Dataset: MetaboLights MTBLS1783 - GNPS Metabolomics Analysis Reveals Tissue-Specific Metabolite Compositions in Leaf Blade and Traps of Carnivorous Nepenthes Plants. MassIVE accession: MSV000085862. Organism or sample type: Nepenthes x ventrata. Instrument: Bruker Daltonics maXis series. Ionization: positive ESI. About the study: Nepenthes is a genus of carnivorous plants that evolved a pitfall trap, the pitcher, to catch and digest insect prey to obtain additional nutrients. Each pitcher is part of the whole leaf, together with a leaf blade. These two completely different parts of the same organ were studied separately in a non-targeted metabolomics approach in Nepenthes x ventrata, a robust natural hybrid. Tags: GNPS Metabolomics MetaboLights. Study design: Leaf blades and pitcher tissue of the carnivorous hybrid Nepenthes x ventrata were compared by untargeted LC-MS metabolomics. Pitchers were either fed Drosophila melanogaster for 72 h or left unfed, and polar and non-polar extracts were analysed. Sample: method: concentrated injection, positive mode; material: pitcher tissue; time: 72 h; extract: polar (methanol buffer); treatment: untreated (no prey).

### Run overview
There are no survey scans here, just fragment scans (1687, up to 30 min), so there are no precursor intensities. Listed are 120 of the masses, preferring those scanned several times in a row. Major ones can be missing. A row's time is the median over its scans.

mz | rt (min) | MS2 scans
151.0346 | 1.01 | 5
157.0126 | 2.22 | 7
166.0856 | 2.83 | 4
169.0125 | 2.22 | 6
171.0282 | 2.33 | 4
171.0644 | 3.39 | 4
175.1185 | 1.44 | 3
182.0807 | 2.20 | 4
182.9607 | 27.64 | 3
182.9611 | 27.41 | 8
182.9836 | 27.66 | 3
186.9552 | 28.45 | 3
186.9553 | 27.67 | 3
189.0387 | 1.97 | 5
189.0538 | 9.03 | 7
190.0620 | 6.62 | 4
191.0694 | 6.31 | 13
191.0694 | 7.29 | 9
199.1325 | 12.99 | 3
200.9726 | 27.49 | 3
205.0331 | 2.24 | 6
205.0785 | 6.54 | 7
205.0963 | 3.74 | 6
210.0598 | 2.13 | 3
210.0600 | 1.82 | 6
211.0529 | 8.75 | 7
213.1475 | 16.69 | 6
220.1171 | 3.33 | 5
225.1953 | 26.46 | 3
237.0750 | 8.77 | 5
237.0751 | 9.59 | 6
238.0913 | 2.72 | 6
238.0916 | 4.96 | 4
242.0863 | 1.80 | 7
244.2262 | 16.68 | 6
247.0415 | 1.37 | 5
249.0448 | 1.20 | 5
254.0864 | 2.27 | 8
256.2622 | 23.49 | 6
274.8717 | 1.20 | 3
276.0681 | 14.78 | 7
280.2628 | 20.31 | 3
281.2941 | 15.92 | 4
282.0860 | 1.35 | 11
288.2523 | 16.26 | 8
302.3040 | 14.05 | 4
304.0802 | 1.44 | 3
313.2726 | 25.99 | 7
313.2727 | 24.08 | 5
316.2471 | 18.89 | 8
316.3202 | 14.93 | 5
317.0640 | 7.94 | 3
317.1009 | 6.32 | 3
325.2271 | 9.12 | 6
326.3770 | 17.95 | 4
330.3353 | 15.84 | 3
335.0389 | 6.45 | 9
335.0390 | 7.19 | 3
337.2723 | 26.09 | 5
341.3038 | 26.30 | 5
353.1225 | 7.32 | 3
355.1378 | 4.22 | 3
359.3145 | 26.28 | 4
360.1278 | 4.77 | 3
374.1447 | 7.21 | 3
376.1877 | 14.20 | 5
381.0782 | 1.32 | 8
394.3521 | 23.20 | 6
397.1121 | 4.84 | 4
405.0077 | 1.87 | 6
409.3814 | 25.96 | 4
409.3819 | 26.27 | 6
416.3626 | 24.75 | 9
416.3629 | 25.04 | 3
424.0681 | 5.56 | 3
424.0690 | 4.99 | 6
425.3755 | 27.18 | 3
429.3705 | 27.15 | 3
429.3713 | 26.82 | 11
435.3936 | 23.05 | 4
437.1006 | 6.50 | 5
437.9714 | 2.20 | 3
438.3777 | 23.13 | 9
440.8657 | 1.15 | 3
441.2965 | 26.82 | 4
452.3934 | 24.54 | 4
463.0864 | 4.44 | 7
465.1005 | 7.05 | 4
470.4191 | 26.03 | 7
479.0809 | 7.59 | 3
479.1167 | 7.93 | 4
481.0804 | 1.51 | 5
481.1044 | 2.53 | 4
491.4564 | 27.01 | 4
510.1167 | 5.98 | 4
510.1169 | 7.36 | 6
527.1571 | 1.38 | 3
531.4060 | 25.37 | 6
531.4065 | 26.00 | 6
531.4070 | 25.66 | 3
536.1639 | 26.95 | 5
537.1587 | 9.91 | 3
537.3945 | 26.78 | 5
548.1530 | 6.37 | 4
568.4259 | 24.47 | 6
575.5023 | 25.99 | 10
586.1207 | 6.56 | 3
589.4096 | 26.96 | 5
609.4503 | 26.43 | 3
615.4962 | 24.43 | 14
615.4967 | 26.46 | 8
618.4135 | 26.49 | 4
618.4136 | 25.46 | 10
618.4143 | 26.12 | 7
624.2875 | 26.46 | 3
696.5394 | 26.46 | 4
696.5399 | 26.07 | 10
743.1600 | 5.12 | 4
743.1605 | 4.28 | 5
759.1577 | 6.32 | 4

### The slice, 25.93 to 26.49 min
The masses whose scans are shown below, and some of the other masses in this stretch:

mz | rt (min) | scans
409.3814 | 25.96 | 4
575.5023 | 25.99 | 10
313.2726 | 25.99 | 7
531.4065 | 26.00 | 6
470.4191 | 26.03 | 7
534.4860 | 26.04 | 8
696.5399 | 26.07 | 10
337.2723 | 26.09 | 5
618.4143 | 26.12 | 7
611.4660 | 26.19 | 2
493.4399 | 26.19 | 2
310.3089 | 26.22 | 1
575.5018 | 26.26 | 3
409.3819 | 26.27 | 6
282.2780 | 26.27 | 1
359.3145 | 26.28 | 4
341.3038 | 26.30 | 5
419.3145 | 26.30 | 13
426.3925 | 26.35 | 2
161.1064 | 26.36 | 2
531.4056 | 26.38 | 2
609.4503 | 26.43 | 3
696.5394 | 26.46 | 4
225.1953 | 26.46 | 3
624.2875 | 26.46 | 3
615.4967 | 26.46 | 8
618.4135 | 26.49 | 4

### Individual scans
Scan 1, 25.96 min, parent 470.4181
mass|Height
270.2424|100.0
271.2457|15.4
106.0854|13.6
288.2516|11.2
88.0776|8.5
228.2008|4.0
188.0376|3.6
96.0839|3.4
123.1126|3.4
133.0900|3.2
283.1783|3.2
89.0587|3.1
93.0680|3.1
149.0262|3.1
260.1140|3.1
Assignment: [M+H]+ of C28H55NO4; a weak lead is 2-[dodecanoyl(2-hydroxyethyl)amino]ethyl dodecanoate, CCCCCCCCCCCC(=O)OCCN(CCO)C(=O)CCCCCCCCCCC or something close to it. Estimated probability 0.63.
Peaks:
m/z 288.2516 C16H34NO3+
m/z 270.2424 C16H32NO2+
m/z 106.0854 C4H12NO2+

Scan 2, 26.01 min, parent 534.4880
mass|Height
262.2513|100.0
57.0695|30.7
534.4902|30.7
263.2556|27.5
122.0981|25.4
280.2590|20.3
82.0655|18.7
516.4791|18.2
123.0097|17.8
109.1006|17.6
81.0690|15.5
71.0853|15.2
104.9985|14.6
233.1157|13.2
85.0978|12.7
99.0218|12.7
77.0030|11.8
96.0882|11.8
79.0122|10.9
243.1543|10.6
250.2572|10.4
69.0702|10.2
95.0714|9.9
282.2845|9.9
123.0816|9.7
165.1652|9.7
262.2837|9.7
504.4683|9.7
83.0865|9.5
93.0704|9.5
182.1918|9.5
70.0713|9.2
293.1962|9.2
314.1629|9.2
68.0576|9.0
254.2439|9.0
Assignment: Ion formula probably C34H64NO3+. Estimated probability 0.59.
Peaks:
m/z 534.4902 precursor
m/z 516.4791 C34H62NO2+ (loss of H2O)
m/z 262.2513 C18H32N+
m/z 109.1006 C8H13+
m/z 93.0704 C7H9+
m/z 83.0865 C6H11+
m/z 82.0655 C5H8N+
m/z 81.0690 C6H9+
m/z 71.0853 C5H11+
m/z 69.0702 C5H9+
m/z 57.0695 C4H9+

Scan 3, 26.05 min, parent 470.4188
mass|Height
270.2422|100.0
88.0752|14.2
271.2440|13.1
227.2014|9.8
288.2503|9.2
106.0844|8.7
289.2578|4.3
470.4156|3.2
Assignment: C28H56NO4+; most likely C28H55NO4 as [M+H]+. No structure assigned. Estimated probability 0.94.
Peaks:
m/z 470.4156 precursor
m/z 288.2503 C16H34NO3+
m/z 270.2422 C16H32NO2+
m/z 227.2014 C14H27O2+
m/z 88.0752 C4H10NO+
Structure candidates for C28H55NO4 [M+H]+, most likely first:
2-[dodecanoyl(2-hydroxyethyl)amino]ethyl dodecanoate, CCCCCCCCCCCC(=O)OCCN(CCO)C(=O)CCCCCCCCCCC: 43%
2-(2-dodecanoyloxyethylamino)ethyl dodecanoate, CCCCCCCCCCCC(=O)OCCNCCOC(=O)CCCCCCCCCCC: 8%
not listed: 49%

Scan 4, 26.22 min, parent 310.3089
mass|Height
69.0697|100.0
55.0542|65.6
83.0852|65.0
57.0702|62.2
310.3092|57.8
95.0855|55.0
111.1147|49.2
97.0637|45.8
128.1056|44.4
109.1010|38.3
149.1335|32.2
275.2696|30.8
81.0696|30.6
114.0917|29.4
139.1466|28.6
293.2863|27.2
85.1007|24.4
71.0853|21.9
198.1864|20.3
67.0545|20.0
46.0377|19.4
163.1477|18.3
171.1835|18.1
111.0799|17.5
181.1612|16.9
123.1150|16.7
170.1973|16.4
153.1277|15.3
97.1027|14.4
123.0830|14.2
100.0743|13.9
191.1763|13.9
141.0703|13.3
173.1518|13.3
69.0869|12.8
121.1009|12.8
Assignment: C20H40NO+; most likely C20H39NO as [M+H]+. No structure assigned. Estimated probability 0.73.
Peaks:
m/z 310.3092 precursor
m/z 163.1477 C12H19+
m/z 153.1277 C10H17O+
m/z 139.1466 C10H19+
m/z 128.1056 C7H14NO+
m/z 121.1009 C9H13+
m/z 114.0917 C6H12NO+
m/z 111.0799 C7H11O+
m/z 109.1010 C8H13+
m/z 100.0743 C5H10NO+
m/z 97.0637 C6H9O+
m/z 95.0855 C7H11+
m/z 85.1007 C6H13+
m/z 83.0852 C6H11+
m/z 81.0696 C6H9+
m/z 71.0853 C5H11+
m/z 69.0697 C5H9+
m/z 67.0545 C5H7+
m/z 57.0702 C4H9+
m/z 55.0542 C4H7+

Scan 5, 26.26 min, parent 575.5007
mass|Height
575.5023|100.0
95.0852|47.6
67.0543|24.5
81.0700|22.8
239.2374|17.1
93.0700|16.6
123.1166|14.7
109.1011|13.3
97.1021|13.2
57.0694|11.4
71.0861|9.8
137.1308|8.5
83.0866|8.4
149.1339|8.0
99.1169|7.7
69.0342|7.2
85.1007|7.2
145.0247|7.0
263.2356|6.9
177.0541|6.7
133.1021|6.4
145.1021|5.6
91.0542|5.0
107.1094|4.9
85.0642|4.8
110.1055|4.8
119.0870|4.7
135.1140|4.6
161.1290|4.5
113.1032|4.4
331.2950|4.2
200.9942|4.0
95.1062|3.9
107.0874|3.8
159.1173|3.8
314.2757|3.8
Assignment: Ion formula probably C37H67O4+. Estimated probability 0.86.
Peaks:
m/z 575.5023 precursor
m/z 263.2356 C18H31O+
m/z 239.2374 C16H31O+
m/z 177.0541 C10H9O3+
m/z 159.1173 C12H15+
m/z 137.1308 C10H17+
m/z 123.1166 C9H15+
m/z 109.1011 C8H13+
m/z 99.1169 C7H15+
m/z 97.1021 C7H13+
m/z 95.0852 C7H11+
m/z 93.0700 C7H9+
m/z 91.0542 C7H7+
m/z 85.1007 C6H13+
m/z 85.0642 C5H9O+
m/z 81.0700 C6H9+
m/z 71.0861 C5H11+
m/z 69.0342 C4H5O+
m/z 67.0543 C5H7+
m/z 57.0694 C4H9+

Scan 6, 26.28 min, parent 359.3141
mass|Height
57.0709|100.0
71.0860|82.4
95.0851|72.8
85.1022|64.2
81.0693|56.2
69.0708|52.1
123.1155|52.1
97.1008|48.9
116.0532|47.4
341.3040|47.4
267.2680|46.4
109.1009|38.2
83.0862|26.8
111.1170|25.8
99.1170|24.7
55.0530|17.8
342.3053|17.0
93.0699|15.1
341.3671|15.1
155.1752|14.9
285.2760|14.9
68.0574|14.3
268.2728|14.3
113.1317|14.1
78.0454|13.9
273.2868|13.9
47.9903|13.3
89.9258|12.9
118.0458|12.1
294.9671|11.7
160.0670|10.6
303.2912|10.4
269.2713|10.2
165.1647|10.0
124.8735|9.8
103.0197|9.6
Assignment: Tentative: MG 18:0 (C21H42O4, [M+H]+). The spectrum gives chain length, not branching or attachment site.
Peaks:
m/z 341.3040 C21H41O3+ (loss of H2O)
m/z 285.2760 C18H37O2+ (loss of C3H6O2)
m/z 267.2680 C18H35O+ (loss of C3H8O3)
m/z 123.1155 C9H15+
m/z 111.1170 C8H15+
m/z 109.1009 C8H13+
m/z 99.1170 C7H15+
m/z 97.1008 C7H13+
m/z 95.0851 C7H11+
m/z 85.1022 C6H13+
m/z 83.0862 C6H11+
m/z 81.0693 C6H9+
m/z 71.0860 C5H11+
m/z 69.0708 C5H9+
m/z 57.0709 C4H9+
m/z 55.0530 C4H7+

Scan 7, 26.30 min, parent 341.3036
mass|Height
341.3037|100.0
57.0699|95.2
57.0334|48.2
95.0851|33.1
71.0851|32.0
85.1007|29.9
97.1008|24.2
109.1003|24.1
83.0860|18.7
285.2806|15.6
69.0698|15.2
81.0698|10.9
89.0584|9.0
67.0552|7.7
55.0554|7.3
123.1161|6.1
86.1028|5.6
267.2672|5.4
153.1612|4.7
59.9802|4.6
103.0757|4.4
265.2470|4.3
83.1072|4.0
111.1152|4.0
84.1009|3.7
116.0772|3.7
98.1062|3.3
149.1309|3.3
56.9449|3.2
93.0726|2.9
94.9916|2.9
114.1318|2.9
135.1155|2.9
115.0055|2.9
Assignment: Comes out with scan 6, and together they fit one molecule, C21H42O4, as [M+H]+ there and [M+H-H2O]+ here. So this ion is probably C21H41O3+.
Peaks:
m/z 341.3037 precursor
m/z 267.2672 C18H35O+ (loss of C3H6O2)
m/z 123.1161 C9H15+
m/z 109.1003 C8H13+
m/z 103.0757 C5H11O2+
m/z 97.1008 C7H13+
m/z 95.0851 C7H11+
m/z 85.1007 C6H13+
m/z 83.0860 C6H11+
m/z 81.0698 C6H9+
m/z 71.0851 C5H11+
m/z 69.0698 C5H9+
m/z 67.0552 C5H7+
m/z 57.0699 C4H9+
m/z 57.0334 C3H5O+

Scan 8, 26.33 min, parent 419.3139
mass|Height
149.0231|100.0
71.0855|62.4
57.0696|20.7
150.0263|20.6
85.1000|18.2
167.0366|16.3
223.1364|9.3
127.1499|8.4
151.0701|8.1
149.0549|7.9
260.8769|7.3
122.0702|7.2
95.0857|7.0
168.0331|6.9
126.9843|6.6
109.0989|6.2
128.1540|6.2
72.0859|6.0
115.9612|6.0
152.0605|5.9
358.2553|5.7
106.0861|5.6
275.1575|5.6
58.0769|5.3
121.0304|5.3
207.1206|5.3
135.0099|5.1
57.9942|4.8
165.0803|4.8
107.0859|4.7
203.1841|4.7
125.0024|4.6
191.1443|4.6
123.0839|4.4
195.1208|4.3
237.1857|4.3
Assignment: C26H43O4+; most likely C26H42O4 as [M+H]+. No structure assigned. Estimated probability 0.82.
Peaks:
m/z 237.1857 C15H25O2+
m/z 149.0231 C8H5O3+
m/z 107.0859 C8H11+
m/z 95.0857 C7H11+
m/z 85.1000 C6H13+
m/z 71.0855 C5H11+
m/z 57.0696 C4H9+

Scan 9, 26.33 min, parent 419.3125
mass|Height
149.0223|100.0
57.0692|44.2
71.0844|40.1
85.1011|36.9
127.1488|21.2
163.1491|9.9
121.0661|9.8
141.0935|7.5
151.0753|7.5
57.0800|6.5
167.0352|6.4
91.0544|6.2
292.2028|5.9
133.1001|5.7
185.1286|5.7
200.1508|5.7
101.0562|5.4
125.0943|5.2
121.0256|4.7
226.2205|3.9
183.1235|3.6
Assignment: By mass alone: 127.1488 C9H19+, 91.0544 C7H7+, 85.1011 C6H13+, 71.0844 C5H11+, 57.0692 C4H9+. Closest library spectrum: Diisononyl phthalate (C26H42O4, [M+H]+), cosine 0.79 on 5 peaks; too weak to name it. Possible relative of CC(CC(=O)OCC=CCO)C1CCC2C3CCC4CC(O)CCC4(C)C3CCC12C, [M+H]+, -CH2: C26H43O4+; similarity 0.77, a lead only.

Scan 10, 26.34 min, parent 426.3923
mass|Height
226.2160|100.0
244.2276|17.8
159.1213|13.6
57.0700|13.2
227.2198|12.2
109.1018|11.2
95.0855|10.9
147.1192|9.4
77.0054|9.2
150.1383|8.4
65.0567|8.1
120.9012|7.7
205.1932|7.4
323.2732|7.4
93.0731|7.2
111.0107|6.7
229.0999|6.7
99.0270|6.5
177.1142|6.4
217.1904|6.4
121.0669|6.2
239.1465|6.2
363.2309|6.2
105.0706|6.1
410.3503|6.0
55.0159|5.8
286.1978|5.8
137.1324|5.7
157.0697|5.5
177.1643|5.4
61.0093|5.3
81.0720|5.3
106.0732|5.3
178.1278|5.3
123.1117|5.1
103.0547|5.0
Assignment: The ion is C26H52NO3+. Estimated probability 0.93.
Peaks:
m/z 244.2276 C14H30NO2+
m/z 226.2160 C14H28NO+
m/z 205.1932 C15H25+
m/z 177.1643 C13H21+
m/z 137.1324 C10H17+
m/z 109.1018 C8H13+
m/z 105.0706 C8H9+
m/z 103.0547 C8H7+
m/z 95.0855 C7H11+
m/z 57.0700 C4H9+

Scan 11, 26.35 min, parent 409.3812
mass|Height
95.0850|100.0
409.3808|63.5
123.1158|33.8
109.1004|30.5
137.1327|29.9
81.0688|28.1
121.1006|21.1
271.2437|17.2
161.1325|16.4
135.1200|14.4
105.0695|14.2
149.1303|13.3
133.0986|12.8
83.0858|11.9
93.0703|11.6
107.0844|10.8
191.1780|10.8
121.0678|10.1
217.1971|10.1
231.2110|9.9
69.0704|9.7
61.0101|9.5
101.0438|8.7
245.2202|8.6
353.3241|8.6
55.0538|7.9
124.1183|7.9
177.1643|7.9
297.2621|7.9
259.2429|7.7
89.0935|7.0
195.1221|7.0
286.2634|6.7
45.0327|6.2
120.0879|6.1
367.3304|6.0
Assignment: The ion is C30H49+. Estimated probability 1.00.
Peaks:
m/z 409.3808 precursor
m/z 259.2429 C19H31+
m/z 231.2110 C17H27+
m/z 191.1780 C14H23+
m/z 177.1643 C13H21+
m/z 161.1325 C12H17+
m/z 137.1327 C10H17+
m/z 123.1158 C9H15+
m/z 121.1006 C9H13+
m/z 109.1004 C8H13+
m/z 107.0844 C8H11+
m/z 105.0695 C8H9+
m/z 95.0850 C7H11+
m/z 93.0703 C7H9+
m/z 83.0858 C6H11+
m/z 81.0688 C6H9+
m/z 69.0704 C5H9+
m/z 55.0538 C4H7+

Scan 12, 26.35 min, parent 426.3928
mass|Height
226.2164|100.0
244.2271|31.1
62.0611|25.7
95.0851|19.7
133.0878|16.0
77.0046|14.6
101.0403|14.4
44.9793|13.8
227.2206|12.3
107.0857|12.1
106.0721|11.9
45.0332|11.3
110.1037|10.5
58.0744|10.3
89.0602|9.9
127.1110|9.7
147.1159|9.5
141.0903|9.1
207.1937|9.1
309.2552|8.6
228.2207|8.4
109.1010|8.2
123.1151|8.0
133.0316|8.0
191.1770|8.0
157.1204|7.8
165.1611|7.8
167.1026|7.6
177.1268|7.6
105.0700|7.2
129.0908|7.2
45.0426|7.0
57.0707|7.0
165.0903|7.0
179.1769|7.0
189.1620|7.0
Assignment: Ion formula probably C26H52NO3+. Estimated probability 0.83.
Peaks:
m/z 244.2271 C14H30NO2+
m/z 226.2164 C14H28NO+
m/z 189.1620 C14H21+
m/z 177.1268 C12H17O+
m/z 165.0903 C10H13O2+
m/z 147.1159 C11H15+
m/z 141.0903 C8H13O2+
m/z 129.0908 C7H13O2+
m/z 127.1110 C8H15O+
m/z 109.1010 C8H13+
m/z 107.0857 C8H11+
m/z 105.0700 C8H9+
m/z 95.0851 C7H11+
m/z 62.0611 C2H8NO+
m/z 57.0707 C4H9+
m/z 45.0332 C2H5O+
Structure candidates for C26H51NO3 [M+H]+, most likely first:
2-(dodecanoylamino)ethyl dodecanoate, CCCCCCCCCCCC(=O)NCCOC(=O)CCCCCCCCCCC: 8%
(14-amino-14-oxotetradecyl) dodecanoate, CCCCCCCCCCCC(=O)OCCCCCCCCCCCCCC(N)=O: 5%
2-[2-(dodecanoylamino)ethyl]dodecanoic acid, CCCCCCCCCCCC(=O)NCCC(CCCCCCCCCC)C(=O)O: 3%
not listed: 84%

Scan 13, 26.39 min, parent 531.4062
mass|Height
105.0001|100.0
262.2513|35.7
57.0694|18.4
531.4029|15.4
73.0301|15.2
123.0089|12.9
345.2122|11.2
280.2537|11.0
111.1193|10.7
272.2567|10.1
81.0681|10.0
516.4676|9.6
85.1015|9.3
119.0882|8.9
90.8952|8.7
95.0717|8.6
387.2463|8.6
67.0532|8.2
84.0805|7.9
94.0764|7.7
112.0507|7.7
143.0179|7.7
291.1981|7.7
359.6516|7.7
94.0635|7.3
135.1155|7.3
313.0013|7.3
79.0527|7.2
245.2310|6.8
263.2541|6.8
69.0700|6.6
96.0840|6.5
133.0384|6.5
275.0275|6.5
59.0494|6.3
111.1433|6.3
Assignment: Likely Didodecyl 3,3'-sulphinylbispropionate, CCCCCCCCCCCCOC(=O)CC[S+]([O-])CCC(=O)OCCCCCCCCCCCC or a close isomer (C30H58O5S, [M+H]+). Estimated probability 0.72. Class: Carboxylic acids and derivatives.
Peaks:
m/z 531.4029 precursor
m/z 291.1981 C15H31O3S+
m/z 245.2310 C15H33S+
m/z 135.1155 C10H15+
m/z 119.0882 C6H15S+
m/z 105.0001 C3H5O2S+
m/z 85.1015 C6H13+
m/z 69.0700 C5H9+
m/z 67.0532 C5H7+
m/z 59.0494 C3H7O+
m/z 57.0694 C4H9+

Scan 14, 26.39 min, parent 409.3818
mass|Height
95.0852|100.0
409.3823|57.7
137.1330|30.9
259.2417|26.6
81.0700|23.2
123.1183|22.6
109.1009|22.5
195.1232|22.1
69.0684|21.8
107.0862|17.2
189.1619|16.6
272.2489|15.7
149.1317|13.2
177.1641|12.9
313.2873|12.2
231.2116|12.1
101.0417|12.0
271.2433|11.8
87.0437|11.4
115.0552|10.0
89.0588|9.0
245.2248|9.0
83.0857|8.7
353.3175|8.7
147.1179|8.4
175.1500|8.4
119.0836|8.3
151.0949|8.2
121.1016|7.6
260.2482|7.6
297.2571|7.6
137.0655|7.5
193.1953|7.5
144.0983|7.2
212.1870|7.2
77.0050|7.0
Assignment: Ion formula probably C30H49+. Estimated probability 0.84.
Peaks:
m/z 409.3823 precursor
m/z 353.3175 C26H41+ (loss of C4H8)
m/z 313.2873 C23H37+ (loss of C7H12)
m/z 297.2571 C22H33+
m/z 272.2489 C20H32+•
m/z 271.2433 C20H31+
m/z 259.2417 C19H31+
m/z 245.2248 C18H29+
m/z 231.2116 C17H27+
m/z 193.1953 C14H25+
m/z 189.1619 C14H21+
m/z 177.1641 C13H21+
m/z 149.1317 C11H17+
m/z 137.1330 C10H17+
m/z 121.1016 C9H13+
m/z 109.1009 C8H13+
m/z 107.0862 C8H11+
m/z 95.0852 C7H11+
m/z 83.0857 C6H11+
m/z 81.0700 C6H9+

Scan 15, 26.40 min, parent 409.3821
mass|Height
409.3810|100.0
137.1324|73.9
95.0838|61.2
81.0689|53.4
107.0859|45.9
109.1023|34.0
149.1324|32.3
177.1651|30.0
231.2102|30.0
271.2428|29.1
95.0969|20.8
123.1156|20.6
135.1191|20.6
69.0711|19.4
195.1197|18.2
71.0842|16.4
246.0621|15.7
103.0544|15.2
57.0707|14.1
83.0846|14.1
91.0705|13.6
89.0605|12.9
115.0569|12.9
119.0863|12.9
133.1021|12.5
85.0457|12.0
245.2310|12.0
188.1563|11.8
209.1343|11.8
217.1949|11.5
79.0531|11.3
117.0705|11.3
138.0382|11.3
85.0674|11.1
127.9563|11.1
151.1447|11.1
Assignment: Ion formula probably C30H49+.

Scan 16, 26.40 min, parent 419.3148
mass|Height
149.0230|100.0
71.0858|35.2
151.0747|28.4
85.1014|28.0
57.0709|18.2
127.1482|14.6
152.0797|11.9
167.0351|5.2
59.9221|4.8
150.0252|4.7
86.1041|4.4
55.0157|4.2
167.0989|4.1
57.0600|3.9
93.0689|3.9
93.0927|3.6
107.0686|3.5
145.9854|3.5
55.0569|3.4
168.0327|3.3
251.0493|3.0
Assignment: By mass alone: 127.1482 C9H19+, 85.1014 C6H13+, 71.0858 C5H11+, 57.0709 C4H9+. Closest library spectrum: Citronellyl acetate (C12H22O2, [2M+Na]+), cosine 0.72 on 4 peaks; too weak to name it.

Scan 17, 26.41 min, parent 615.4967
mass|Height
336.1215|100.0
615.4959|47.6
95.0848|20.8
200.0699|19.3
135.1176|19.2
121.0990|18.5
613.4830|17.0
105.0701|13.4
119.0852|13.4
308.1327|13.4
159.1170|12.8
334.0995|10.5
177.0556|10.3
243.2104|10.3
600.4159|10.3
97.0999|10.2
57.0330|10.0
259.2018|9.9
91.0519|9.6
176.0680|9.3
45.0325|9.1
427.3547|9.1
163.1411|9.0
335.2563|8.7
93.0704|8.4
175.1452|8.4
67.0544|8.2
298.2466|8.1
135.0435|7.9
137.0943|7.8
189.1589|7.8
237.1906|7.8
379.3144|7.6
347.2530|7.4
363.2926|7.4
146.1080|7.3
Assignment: Ion formula probably C39H67O5+.

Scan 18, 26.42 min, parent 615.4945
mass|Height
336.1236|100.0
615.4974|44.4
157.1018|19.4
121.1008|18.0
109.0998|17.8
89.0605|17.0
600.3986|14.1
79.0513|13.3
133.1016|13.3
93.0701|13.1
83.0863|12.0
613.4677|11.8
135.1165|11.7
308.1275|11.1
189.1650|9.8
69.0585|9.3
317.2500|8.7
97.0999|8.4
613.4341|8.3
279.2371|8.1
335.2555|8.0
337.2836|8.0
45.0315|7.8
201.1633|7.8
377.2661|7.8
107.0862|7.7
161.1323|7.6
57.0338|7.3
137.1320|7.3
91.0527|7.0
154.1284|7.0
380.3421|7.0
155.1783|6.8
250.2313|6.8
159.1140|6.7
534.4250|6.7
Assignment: The ion is C39H67O5+. This scan alone may not settle the call.

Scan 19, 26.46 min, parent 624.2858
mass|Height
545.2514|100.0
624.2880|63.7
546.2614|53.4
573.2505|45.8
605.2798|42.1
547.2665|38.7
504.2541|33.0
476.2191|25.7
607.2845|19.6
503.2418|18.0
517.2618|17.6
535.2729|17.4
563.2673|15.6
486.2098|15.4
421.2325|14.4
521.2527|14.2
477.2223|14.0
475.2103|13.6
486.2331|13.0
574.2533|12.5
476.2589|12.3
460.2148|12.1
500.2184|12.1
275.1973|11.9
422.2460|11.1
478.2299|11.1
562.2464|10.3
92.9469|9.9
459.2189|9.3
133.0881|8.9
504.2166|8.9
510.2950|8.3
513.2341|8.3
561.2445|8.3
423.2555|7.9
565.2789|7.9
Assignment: Level 4: C33H34FN9O3 | [M+H]+.
Peaks:
m/z 624.2880 precursor
m/z 607.2845 C33H34FN9O2+•
m/z 605.2798 C33H35N9O3+•
m/z 565.2789 C32H34FN8O+ (loss of CHNO2)
m/z 563.2673 C32H32FN8O+ (loss of CH3NO2)
m/z 562.2464 C31H29FN9O+ (loss of C2H6O2)
m/z 535.2729 C31H32FN8+ (loss of C2H3NO3)
m/z 513.2341 C27H29N8O3+

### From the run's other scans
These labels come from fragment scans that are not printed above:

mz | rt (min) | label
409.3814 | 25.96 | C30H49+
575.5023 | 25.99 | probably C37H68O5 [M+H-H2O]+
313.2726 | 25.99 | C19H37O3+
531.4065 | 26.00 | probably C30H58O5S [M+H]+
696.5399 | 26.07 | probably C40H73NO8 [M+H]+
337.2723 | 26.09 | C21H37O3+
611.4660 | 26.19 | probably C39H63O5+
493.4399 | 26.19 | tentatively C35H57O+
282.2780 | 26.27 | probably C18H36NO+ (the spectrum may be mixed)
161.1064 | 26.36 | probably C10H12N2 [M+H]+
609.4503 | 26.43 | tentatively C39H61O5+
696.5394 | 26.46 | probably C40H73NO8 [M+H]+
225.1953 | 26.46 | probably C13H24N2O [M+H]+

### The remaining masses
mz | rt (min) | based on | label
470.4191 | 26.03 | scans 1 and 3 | tentatively 2-[dodecanoyl(2-hydroxyethyl)amino]ethyl dodecanoate or an isomer, C28H55NO4 [M+H]+, usually a lab contaminant
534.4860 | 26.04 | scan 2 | tentatively C34H64NO3+
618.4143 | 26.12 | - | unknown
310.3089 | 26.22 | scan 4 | probably C20H39NO [M+H]+
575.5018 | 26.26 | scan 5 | tentatively C37H67O4+
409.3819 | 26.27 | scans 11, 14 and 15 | C30H49+
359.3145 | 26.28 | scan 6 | tentatively MG 18:0 or an isomer, C21H42O4 [M+H]+
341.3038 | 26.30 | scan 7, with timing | probably [M+H-H2O]+ of the molecule that gives 359.3145 (tentatively MG 18:0 or an isomer)
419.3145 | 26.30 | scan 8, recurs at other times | probably C26H42O4 [M+H]+ (perhaps background, or a peak's tail)
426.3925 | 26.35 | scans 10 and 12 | C26H52NO3+
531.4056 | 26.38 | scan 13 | likely Didodecyl 3,3'-sulphinylbispropionate or an isomer, C30H58O5S [M+H]+, usually a lab contaminant
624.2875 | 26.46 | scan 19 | probably C33H34FN9O3 [M+H]+
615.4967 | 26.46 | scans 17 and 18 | tentatively C39H67O5+
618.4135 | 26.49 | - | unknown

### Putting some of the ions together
- At 26.28 min, 2 masses probably come from one molecule, tentatively MG 18:0 or an isomer (C21H42O4): 359.3145 [M+H]+ and 341.3038 [M+H-H2O]+.